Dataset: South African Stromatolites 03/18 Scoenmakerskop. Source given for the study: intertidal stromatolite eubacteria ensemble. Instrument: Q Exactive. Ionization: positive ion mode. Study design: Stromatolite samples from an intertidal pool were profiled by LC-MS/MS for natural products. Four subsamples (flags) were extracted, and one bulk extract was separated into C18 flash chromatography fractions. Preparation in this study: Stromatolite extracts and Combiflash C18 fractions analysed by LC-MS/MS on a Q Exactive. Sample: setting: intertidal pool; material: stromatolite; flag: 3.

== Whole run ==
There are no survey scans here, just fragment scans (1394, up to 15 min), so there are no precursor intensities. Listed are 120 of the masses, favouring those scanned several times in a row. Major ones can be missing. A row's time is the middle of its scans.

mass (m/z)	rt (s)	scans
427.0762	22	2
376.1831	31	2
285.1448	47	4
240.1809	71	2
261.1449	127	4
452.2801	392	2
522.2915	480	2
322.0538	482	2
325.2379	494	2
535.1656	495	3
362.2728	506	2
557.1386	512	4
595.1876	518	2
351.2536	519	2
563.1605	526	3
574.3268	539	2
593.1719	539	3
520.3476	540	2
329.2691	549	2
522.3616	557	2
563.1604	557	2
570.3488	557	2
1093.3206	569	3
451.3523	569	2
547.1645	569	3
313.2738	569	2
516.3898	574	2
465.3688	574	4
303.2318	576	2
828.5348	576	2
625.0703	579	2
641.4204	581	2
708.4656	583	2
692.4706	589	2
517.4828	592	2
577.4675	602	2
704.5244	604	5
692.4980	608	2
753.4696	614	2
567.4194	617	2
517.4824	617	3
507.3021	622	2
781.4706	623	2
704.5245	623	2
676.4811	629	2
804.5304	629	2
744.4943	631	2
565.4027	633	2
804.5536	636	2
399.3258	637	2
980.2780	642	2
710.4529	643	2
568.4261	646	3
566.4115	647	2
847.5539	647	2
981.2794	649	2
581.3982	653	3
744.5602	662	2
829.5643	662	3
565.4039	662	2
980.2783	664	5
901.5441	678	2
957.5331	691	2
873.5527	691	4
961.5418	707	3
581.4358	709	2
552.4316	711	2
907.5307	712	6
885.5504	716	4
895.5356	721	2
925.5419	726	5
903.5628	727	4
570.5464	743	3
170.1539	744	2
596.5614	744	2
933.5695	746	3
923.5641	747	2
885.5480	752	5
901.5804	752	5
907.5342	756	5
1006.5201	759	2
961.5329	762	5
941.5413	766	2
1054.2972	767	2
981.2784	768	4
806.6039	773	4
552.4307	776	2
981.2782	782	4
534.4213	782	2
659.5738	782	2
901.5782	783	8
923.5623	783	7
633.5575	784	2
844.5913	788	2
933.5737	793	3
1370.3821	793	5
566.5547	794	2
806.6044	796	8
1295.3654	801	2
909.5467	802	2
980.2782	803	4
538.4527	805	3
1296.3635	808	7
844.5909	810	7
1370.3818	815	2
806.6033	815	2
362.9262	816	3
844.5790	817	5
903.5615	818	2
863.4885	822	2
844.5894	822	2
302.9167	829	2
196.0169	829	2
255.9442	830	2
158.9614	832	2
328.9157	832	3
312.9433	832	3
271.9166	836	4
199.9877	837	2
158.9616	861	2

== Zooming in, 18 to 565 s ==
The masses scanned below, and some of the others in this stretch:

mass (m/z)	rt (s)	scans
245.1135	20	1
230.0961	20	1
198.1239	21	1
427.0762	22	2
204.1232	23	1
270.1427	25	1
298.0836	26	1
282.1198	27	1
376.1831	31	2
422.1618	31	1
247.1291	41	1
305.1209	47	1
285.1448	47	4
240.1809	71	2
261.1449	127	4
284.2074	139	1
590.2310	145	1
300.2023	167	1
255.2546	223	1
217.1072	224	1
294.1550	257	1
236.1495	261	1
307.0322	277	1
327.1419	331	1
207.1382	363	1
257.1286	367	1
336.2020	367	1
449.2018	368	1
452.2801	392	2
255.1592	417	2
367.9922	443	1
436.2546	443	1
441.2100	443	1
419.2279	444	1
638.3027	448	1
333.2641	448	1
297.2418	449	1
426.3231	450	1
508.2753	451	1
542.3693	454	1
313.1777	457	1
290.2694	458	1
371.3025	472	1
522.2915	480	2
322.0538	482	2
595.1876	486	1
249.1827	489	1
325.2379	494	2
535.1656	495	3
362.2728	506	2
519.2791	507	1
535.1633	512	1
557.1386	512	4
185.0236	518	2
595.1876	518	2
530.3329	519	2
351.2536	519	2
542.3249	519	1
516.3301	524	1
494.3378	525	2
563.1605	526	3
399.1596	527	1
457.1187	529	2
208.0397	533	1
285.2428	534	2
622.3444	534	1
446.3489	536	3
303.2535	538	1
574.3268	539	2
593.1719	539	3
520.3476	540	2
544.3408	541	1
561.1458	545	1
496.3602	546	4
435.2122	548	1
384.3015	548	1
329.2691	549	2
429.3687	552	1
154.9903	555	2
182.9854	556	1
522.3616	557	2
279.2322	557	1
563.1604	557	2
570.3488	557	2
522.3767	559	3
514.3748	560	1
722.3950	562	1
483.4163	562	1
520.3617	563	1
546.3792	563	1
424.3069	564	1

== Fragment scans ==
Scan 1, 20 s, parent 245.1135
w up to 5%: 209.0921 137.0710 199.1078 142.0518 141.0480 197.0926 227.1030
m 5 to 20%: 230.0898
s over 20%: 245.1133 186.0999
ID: Likely Palythine, COC1=C(NCC(=O)O)CC(O)(CO)CC1=N (C10H16N2O5, [M+H]+). Class: Carboxylic acids and derivatives.
Fragment ions: 137.0710 C7H9N2O+ | 197.0926 C9H13N2O3+ | 199.1078 C9H15N2O3+ | 209.0921 C10H13N2O3+ | 227.1030 C10H15N2O4+ | 230.0898 C9H14N2O5+• | 245.1133 C10H17N2O5+ (precursor)
Possible structures for C10H16N2O5 [M+H]+ (probability): Palythine, COC1=C(NCC(=O)O)CC(O)(CO)CC1=N 0.79 | not listed 0.21

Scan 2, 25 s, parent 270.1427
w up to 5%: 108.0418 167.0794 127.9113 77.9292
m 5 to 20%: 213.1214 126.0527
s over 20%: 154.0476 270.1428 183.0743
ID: Ranked ion formulas (unconfirmed): C10H21N3NaO4+, score 0.16. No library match.

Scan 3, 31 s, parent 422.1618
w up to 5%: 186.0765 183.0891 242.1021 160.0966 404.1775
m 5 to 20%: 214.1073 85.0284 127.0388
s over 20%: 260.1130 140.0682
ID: Small ions: 85.0284 C4H5O2+. Ranked ion formulas (unconfirmed): C19H29NNaO6S+, score 0.18. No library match.

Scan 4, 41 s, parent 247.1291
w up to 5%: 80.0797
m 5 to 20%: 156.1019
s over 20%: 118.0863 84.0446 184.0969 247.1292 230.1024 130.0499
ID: Likely gamma-glutamylvaline, CC(C)C(NC(=O)CCC(N)C(=O)O)C(=O)O (C10H18N2O5, [M+H]+).
Fragment ions: 84.0446 C4H6NO+ | 118.0863 C5H12NO2+ | 130.0499 C5H8NO3+ | 156.1019 C8H14NO2+ | 184.0969 C9H14NO3+ | 230.1024 C10H16NO5+ | 247.1292 C10H19N2O5+ (precursor)
Possible structures for C10H18N2O5 [M+H]+ (probability): gamma-glutamylvaline, CC(C)C(NC(=O)CCC(N)C(=O)O)C(=O)O 0.72 | 2-amino-5-[[(1S)-1-carboxybutyl]amino]-5-oxopentanoic acid, CCCC(NC(=O)CCC(N)C(=O)O)C(=O)O 0.08 | not listed 0.20

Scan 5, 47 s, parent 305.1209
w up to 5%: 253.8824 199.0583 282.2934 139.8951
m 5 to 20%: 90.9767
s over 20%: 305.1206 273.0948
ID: Precursor loses CH4O to 273.0948. Ranked ion formulas (unconfirmed): C17H21O3S+, score 0.24. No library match.

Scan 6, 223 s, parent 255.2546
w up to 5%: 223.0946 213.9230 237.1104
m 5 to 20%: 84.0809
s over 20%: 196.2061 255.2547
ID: Best ion formula, uncertain: C14H31N4+.
Fragment ions: 84.0809 C5H10N+ | 196.2061 C13H26N+ | 255.2547 C14H31N4+ (precursor)

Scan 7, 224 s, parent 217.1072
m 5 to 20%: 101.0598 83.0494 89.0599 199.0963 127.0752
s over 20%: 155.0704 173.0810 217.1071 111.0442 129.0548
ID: [M+H]+ of C10H16O5; best candidate, uncertain: Lactone G (AA-DEG), O=C1CCCCC(=O)OCCOCCO1.
Fragment ions: 83.0494 C5H7O+ | 89.0599 C4H9O2+ | 101.0598 C5H9O2+ | 111.0442 C6H7O2+ | 127.0752 C7H11O2+ | 129.0548 C6H9O3+ | 155.0704 C8H11O3+ | 173.0810 C8H13O4+ | 199.0963 C10H15O4+ | 217.1071 C10H17O5+ (precursor)
Possible structures for C10H16O5 [M+H]+ (probability): Lactone G (AA-DEG), O=C1CCCCC(=O)OCCOCCO1 0.62 | not listed 0.38

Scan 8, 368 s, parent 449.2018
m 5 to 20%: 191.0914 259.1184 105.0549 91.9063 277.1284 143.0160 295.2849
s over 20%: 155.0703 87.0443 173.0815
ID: Tentatively CC(O)CC(=O)OC(C)CC(=O)OC(C)CC(=O)OC(C)CC(=O)OC(C)CC(=O)O or a related isomer (C20H32O11, [M+H]+).
Fragment ions: 87.0443 C4H7O2+ | 105.0549 C4H9O3+ | 155.0703 C8H11O3+ | 173.0815 C8H13O4+ | 191.0914 C8H15O5+ | 259.1184 C12H19O6+ | 277.1284 C12H21O7+
Possible structures (probability): CC(O)CC(=O)OC(C)CC(=O)OC(C)CC(=O)OC(C)CC(=O)OC(C)CC(=O)O as [M+H]+ 0.32 | CC(O)CC(=O)OC(C)CC(=O)OCC(OC(=O)CC(C)OC(=O)CC(C)O)C(O)CO as [M+H-H2O]+ 0.06 | CC(O)CC(=O)OC(C)CC(=O)OCC(O)C(O)COC(=O)CC(C)OC(=O)CC(C)O as [M+H-H2O]+ 0.05 | CC(O)CC(=O)OC(C)CC(=O)OC(CO)C(CO)OC(=O)CC(C)OC(=O)CC(C)O as [M+H-H2O]+ 0.05 | CC(O)CC(=O)OCC(OC(=O)CC(C)O)C(COC(=O)CC(C)O)OC(=O)CC(C)O as [M+H-H2O]+ 0.04 | not listed 0.48

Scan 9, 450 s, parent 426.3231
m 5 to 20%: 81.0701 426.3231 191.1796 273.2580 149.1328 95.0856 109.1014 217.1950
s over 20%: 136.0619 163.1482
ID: Best ion formula, uncertain: C25H40N5O+.
Fragment ions: 81.0701 C6H9+ | 95.0856 C7H11+ | 109.1014 C8H13+ | 136.0619 C5H6N5+ | 149.1328 C11H17+ | 163.1482 C12H19+ | 191.1796 C14H23+ | 217.1950 C16H25+ | 273.2580 C20H33+ | 426.3231 C25H40N5O+ (precursor)

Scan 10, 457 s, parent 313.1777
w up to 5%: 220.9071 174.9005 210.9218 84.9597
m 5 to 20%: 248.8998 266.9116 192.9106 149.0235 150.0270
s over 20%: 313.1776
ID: Ion formula C18H26NaO3+; adduct and structure open. Another ion of the same compound would help confirm this.

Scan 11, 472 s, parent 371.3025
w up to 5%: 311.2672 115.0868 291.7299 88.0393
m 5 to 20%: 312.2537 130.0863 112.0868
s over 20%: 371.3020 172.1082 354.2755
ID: Tentatively CCCCCCCCCCCC(=O)NC(CCCN=C(N)N)C(=O)OC or a related isomer (C19H38N4O3, [M+H]+). Class: Carboxylic acids and derivatives.
Fragment ions: 112.0868 C5H10N3+ | 115.0868 C5H11N2O+ | 130.0863 C6H12NO2+ | 172.1082 C7H14N3O2+ | 312.2537 C18H34NO3+ | 354.2755 C19H36N3O3+ | 371.3020 C19H39N4O3+ (precursor)
Possible structures for C19H38N4O3 [M+H]+ (probability): CCCCCCCCCCCC(=O)NC(CCCN=C(N)N)C(=O)OC 0.43 | not listed 0.57

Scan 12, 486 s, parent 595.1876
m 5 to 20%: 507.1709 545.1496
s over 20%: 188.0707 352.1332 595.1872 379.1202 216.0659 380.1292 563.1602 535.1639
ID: C37H27N2O6+; most likely C37H26N2O6 as [M+H]+. No structure assigned.
Fragment ions: 188.0707 C11H10NO2+ | 216.0659 C12H10NO3+ | 352.1332 C24H18NO2+ | 379.1202 C25H17NO3+• | 380.1292 C25H18NO3+ | 507.1709 C34H23N2O3+ | 535.1639 C35H23N2O4+ | 545.1496 C36H21N2O4+ | 563.1602 C36H23N2O5+ | 595.1872 C37H27N2O6+ (precursor)

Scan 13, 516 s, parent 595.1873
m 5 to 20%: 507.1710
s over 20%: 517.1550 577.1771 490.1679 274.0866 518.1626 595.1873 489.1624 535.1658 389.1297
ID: C37H27N2O6+; most likely C37H26N2O6 as [M+H]+. No structure assigned.
Fragment ions: 274.0866 C18H12NO2+ | 389.1297 C26H17N2O2+ | 489.1624 C34H21N2O2+ | 490.1679 C34H22N2O2+• | 507.1710 C34H23N2O3+ | 517.1550 C35H21N2O3+ | 535.1658 C35H23N2O4+ | 577.1771 C37H25N2O5+ | 595.1873 C37H27N2O6+ (precursor)

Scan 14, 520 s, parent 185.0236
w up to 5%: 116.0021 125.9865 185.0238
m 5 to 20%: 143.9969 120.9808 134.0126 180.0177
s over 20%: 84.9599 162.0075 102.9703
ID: Probably not a sample metabolite as such: calcium adduct ion, CaC5H9N2O3+.

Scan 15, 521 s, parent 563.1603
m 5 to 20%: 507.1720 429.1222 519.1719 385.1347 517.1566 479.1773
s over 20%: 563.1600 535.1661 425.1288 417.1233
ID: Best ion formula, uncertain: C36H23N2O5+.
Fragment ions: 385.1347 C27H17N2O+ | 417.1233 C27H17N2O3+ | 425.1288 C29H17N2O2+ | 429.1222 C28H17N2O3+ | 479.1773 C33H23N2O2+ | 507.1720 C34H23N2O3+ | 517.1566 C35H21N2O3+ | 519.1719 C35H23N2O3+ | 535.1661 C35H23N2O4+ | 563.1600 C36H23N2O5+ (precursor)

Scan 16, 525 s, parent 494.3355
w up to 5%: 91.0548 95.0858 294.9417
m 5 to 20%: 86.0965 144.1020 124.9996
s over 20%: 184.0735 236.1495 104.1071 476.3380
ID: Small ions: 144.1020 C7H14NO2+, 104.1071 C5H14NO+, 86.0965 C5H12N+. No formula scored well. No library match.

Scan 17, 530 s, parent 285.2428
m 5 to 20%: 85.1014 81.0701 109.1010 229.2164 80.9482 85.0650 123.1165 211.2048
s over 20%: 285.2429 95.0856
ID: Tentatively the lipid MG 14:0 (C17H34O4, [M+H-H2O]+).
Fragment ions: 81.0701 C6H9+ | 85.0650 C5H9O+ | 85.1014 C6H13+ | 95.0856 C7H11+ | 109.1010 C8H13+ | 123.1165 C9H15+ | 211.2048 C14H27O+ | 229.2164 C14H29O2+ | 285.2429 C17H33O3+ (precursor)

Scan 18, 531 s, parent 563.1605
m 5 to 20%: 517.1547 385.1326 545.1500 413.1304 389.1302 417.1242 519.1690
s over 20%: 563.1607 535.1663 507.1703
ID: Best ion formula, uncertain: C36H23N2O5+.
Fragment ions: 385.1326 C27H17N2O+ | 389.1302 C26H17N2O2+ | 413.1304 C28H17N2O2+ | 417.1242 C27H17N2O3+ | 507.1703 C34H23N2O3+ | 517.1547 C35H21N2O3+ | 519.1690 C35H23N2O3+ | 535.1663 C35H23N2O4+ | 545.1500 C36H21N2O4+ | 563.1607 C36H23N2O5+ (precursor)

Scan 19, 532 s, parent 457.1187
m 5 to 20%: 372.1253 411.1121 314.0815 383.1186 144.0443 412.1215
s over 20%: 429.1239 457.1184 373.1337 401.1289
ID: C29H17N2O4+; most likely C29H16N2O4 as [M+H]+. No structure assigned.
Fragment ions: 144.0443 C9H6NO+ | 314.0815 C20H12NO3+ | 372.1253 C26H16N2O+• | 373.1337 C26H17N2O+ | 383.1186 C27H15N2O+ | 401.1289 C27H17N2O2+ | 411.1121 C28H15N2O2+ | 429.1239 C28H17N2O3+ | 457.1184 C29H17N2O4+ (precursor)

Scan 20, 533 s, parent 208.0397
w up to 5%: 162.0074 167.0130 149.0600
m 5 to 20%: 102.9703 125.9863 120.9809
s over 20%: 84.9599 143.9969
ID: Probably not a sample metabolite as such: calcium adduct ion, CaC7H10N3O2+.

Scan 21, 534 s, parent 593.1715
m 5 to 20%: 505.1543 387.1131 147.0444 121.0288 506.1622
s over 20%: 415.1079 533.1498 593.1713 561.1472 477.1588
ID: Best ion formula, uncertain: C37H25N2O6+.
Fragment ions: 121.0288 C7H5O2+ | 147.0444 C9H7O2+ | 387.1131 C26H15N2O2+ | 415.1079 C27H15N2O3+ | 477.1588 C33H21N2O2+ | 505.1543 C34H21N2O3+ | 533.1498 C35H21N2O4+ | 561.1472 C36H21N2O5+ | 593.1713 C37H25N2O6+ (precursor)

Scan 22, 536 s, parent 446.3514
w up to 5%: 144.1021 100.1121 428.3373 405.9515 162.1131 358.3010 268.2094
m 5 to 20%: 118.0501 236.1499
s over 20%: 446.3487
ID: Small ions: 162.1131 C7H16NO3+, 144.1021 C7H14NO2+, 118.0501 C4H8NO3+, 100.1121 C6H14N+. No formula scored well. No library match.

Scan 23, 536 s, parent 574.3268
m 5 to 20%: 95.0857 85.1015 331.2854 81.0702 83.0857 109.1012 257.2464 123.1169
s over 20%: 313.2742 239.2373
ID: Tentatively the lipid SQMG 16:0 (C25H48O11S, [M+NH4]+).
Fragment ions: 81.0702 C6H9+ | 83.0857 C6H11+ | 85.1015 C6H13+ | 95.0857 C7H11+ | 109.1012 C8H13+ | 123.1169 C9H15+ | 239.2373 C16H31O+ | 257.2464 C16H33O2+ | 313.2742 C19H37O3+ | 331.2854 C19H39O4+

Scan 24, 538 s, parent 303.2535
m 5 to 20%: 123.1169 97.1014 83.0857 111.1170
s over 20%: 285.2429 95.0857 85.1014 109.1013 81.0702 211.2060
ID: Elutes with scan 17, and together they fit one molecule, C17H34O4, as [M+H-H2O]+ there and [M+H]+ here. Level 3: C17H34O4 | [M+H]+ | MG 14:0 or isomer.
Fragment ions: 81.0702 C6H9+ | 83.0857 C6H11+ | 85.1014 C6H13+ | 95.0857 C7H11+ | 97.1014 C7H13+ | 109.1013 C8H13+ | 111.1170 C8H15+ | 123.1169 C9H15+ | 211.2060 C14H27O+ | 285.2429 C17H33O3+

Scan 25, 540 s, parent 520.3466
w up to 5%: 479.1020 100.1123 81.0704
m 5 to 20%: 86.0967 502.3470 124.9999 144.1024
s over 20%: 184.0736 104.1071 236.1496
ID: Small ions: 144.1024 C7H14NO2+, 104.1071 C5H14NO+, 86.0967 C5H12N+. Ranked ion formulas (unconfirmed): C24H51NNaO9+, score 0.25. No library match.

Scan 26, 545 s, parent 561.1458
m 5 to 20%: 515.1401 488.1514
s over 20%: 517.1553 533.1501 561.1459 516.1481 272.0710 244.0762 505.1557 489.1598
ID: The ion is best explained as C23H20F3N8O6+.
Fragment ions: 488.1514 C21H20F2N7O5+ | 489.1598 C21H20F3N8O3+ | 505.1557 C21H20F3N8O4+ | 515.1401 C22H18F3N8O4+ | 516.1481 C22H19F3N8O4+• | 517.1553 C22H20F3N8O4+ | 533.1501 C22H20F3N8O5+ | 561.1459 C23H20F3N8O6+ (precursor)

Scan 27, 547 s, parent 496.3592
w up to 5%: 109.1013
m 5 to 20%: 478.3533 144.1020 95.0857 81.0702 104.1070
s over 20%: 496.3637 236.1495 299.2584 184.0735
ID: Small ions: 144.1020 C7H14NO2+, 109.1013 C8H13+, 104.1070 C5H14NO+, 95.0857 C7H11+, 81.0702 C6H9+. No formula scored well. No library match.

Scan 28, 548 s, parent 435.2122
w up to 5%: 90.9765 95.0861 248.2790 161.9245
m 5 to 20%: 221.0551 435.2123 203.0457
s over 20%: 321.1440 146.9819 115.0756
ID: C18H37NaO8P+; most likely C18H37O8P as [M+Na]+. No structure assigned.
Fragment ions: 115.0756 C6H11O2+ | 146.9819 C2H5NaO4P+ | 221.0551 C6H15NaO5P+ | 321.1440 C12H27NaO6P+ | 435.2123 C18H37NaO8P+ (precursor)
Possible structures for C18H37O8P [M+Na]+ (probability): bis(2-butoxyethyl) 2-(4-oxobutoxy)ethyl phosphate, CCCCOCCOP(=O)(OCCOCCCC)OCCOCCCC=O 0.11 | CCCCOCCOP(=O)(OCCOCCCC)OCCOC(=O)CCC (in silico) 0.08 | CCCCOCCOP(=O)(OCCOCCCC)OCCOC(=O)C(C)C (in silico) 0.03 | not listed 0.78

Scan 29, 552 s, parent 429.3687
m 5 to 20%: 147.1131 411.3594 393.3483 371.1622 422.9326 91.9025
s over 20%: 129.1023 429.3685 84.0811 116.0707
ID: C24H49N2O4+; most likely C24H48N2O4 as [M+H]+. No structure assigned.
Fragment ions: 84.0811 C5H10N+ | 116.0707 C5H10NO2+ | 129.1023 C6H13N2O+ | 147.1131 C6H15N2O2+ | 393.3483 C24H45N2O2+ | 411.3594 C24H47N2O3+ | 429.3685 C24H49N2O4+ (precursor)
Possible structures for C24H48N2O4 [M+H]+ (probability): CCCCCCCCCCCCCCCC(O)CC(=O)NC(CCCCN)C(=O)O (in silico) 0.17 | CCCCCCCCCCCCCCCCC(O)CC(=O)NC(CCCN)C(=O)O (in silico) 0.04 | not listed 0.79

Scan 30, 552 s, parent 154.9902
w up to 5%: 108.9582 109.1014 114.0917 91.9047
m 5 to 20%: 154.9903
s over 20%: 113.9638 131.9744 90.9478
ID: Reads as inorganic or metal-containing ion.

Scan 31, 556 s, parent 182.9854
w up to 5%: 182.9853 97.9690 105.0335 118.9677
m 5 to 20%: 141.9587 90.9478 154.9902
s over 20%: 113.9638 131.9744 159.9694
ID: Reads as inorganic or metal-containing ion.

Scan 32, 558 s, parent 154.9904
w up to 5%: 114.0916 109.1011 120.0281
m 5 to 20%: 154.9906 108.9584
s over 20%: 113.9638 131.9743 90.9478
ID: Reads as inorganic or metal-containing ion.

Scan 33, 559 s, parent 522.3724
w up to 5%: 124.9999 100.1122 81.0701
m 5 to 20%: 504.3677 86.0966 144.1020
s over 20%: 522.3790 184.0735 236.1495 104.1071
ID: Small ions: 144.1020 C7H14NO2+, 104.1071 C5H14NO+, 100.1122 C6H14N+, 86.0966 C5H12N+. No formula scored well. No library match.

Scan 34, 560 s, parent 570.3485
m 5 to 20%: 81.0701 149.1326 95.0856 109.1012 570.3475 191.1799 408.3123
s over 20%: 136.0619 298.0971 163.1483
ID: Small ions: 163.1483 C12H19+, 149.1326 C11H17+, 136.0619 C5H6N5+, 109.1012 C8H13+, 95.0856 C7H11+, 81.0701 C6H9+. No formula scored well. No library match.

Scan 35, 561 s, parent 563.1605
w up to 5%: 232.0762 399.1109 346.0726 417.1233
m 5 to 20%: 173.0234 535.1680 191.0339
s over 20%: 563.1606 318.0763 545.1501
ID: Best ion formula, uncertain: C36H23N2O5+.
Fragment ions: 191.0339 C10H7O4+ | 232.0762 C16H10NO+ | 318.0763 C19H12NO4+ | 535.1680 C35H23N2O4+ | 545.1501 C36H21N2O4+ | 563.1606 C36H23N2O5+ (precursor)

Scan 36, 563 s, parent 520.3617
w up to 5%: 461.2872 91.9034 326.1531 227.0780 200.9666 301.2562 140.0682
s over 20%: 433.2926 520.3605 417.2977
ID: Best ion formula, uncertain: C28H51NNaO6+. This scan alone may not settle the call.
Fragment ions: 417.2977 C24H42NaO4+ | 433.2926 C24H42NaO5+ | 520.3605 C28H51NNaO6+ (precursor)

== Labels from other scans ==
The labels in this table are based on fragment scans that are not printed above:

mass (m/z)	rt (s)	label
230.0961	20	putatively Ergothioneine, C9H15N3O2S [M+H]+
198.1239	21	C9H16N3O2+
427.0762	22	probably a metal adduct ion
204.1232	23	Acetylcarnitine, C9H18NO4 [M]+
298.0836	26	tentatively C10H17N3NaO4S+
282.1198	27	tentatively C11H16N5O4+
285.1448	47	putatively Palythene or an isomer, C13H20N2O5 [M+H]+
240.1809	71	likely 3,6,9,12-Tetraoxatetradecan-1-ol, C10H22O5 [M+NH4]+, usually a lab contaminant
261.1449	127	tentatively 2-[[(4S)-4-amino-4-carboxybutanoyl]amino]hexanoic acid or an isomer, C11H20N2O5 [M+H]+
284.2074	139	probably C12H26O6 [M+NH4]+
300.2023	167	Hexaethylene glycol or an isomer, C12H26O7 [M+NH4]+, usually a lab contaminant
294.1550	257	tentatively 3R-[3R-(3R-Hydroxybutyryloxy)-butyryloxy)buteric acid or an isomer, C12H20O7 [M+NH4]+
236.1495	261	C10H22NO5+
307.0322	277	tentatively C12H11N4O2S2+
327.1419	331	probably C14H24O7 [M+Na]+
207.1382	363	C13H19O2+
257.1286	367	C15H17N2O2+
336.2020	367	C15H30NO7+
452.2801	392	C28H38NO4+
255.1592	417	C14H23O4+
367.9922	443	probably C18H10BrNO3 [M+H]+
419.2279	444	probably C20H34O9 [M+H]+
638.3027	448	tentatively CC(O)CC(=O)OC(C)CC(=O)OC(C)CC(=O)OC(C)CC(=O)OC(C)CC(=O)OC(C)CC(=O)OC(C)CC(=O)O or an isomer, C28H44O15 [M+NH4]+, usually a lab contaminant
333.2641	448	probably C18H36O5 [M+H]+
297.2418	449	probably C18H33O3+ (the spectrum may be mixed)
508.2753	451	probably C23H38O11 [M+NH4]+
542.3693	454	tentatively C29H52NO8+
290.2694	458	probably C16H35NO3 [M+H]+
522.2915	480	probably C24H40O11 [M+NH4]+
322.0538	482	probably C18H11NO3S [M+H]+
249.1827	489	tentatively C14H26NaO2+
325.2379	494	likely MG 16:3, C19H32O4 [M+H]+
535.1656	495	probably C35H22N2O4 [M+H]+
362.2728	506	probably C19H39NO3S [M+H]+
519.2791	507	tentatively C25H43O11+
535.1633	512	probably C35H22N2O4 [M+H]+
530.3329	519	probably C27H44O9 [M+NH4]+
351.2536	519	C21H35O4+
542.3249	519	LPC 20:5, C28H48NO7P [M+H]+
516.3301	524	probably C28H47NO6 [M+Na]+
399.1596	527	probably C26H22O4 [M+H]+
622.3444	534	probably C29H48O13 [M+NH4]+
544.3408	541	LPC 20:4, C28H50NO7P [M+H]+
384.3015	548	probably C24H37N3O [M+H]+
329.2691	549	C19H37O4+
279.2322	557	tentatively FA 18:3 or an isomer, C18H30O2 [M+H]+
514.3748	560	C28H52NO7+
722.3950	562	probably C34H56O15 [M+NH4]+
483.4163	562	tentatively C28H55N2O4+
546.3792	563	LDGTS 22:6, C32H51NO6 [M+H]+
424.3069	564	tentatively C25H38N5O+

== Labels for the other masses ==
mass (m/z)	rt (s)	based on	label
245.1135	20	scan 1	likely Palythine, C10H16N2O5 [M+H]+
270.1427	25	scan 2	no label
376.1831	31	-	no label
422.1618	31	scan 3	no label
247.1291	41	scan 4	likely gamma-glutamylvaline, C10H18N2O5 [M+H]+
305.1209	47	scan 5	no label
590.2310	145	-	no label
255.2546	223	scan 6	tentatively C14H31N4+
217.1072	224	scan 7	tentatively Lactone G (AA-DEG), C10H16O5 [M+H]+, usually a lab contaminant
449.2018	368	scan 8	tentatively CC(O)CC(=O)OC(C)CC(=O)OC(C)CC(=O)OC(C)CC(=O)OC(C)CC(=O)O or an isomer, C20H32O11 [M+H]+
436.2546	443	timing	probably [M+NH4]+ of the molecule that gives 419.2279 (C20H34O9)
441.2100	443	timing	probably [M+Na]+ of the molecule that gives 419.2279 (C20H34O9)
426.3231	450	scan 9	tentatively C25H40N5O+
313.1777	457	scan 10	probably C18H26NaO3+
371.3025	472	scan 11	tentatively CCCCCCCCCCCC(=O)NC(CCCN=C(N)N)C(=O)OC or an isomer, C19H38N4O3 [M+H]+
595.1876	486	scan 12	probably C37H26N2O6 [M+H]+
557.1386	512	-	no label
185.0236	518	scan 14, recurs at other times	probably a calcium adduct ion (perhaps background, or a peak's tail)
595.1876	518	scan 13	probably C37H26N2O6 [M+H]+
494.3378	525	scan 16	no label
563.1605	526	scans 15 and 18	tentatively C36H23N2O5+
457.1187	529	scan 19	probably C29H16N2O4 [M+H]+
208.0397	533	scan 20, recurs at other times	probably a calcium adduct ion (perhaps background, or a peak's tail)
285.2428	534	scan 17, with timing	probably [M+H-H2O]+ of the molecule that gives 303.2535 (tentatively MG 14:0 or an isomer)
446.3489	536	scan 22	no label
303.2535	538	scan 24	tentatively MG 14:0 or an isomer, C17H34O4 [M+H]+
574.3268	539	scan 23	tentatively SQMG 16:0, C25H48O11S [M+NH4]+
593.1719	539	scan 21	tentatively C37H25N2O6+
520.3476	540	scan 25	no label
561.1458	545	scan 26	C23H20F3N8O6+
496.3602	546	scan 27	no label
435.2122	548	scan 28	probably C18H37O8P [M+Na]+
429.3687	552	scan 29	probably C24H48N2O4 [M+H]+
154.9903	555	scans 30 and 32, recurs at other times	probably an inorganic or metal-containing ion (perhaps background, or a peak's tail)
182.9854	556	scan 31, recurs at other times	probably an inorganic or metal-containing ion (perhaps background, or a peak's tail)
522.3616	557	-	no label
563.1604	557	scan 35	tentatively C36H23N2O5+
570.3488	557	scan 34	no label
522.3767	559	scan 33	no label
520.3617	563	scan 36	tentatively C28H51NNaO6+

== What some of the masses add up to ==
- At 444 s, 3 masses probably come from one molecule, C20H34O9: 419.2279 [M+H]+, 441.2100 [M+Na]+ and 436.2546 [M+NH4]+.
- At 538 s, 2 masses probably come from one molecule, tentatively MG 14:0 or an isomer (C17H34O4): 303.2535 [M+H]+ and 285.2428 [M+H-H2O]+.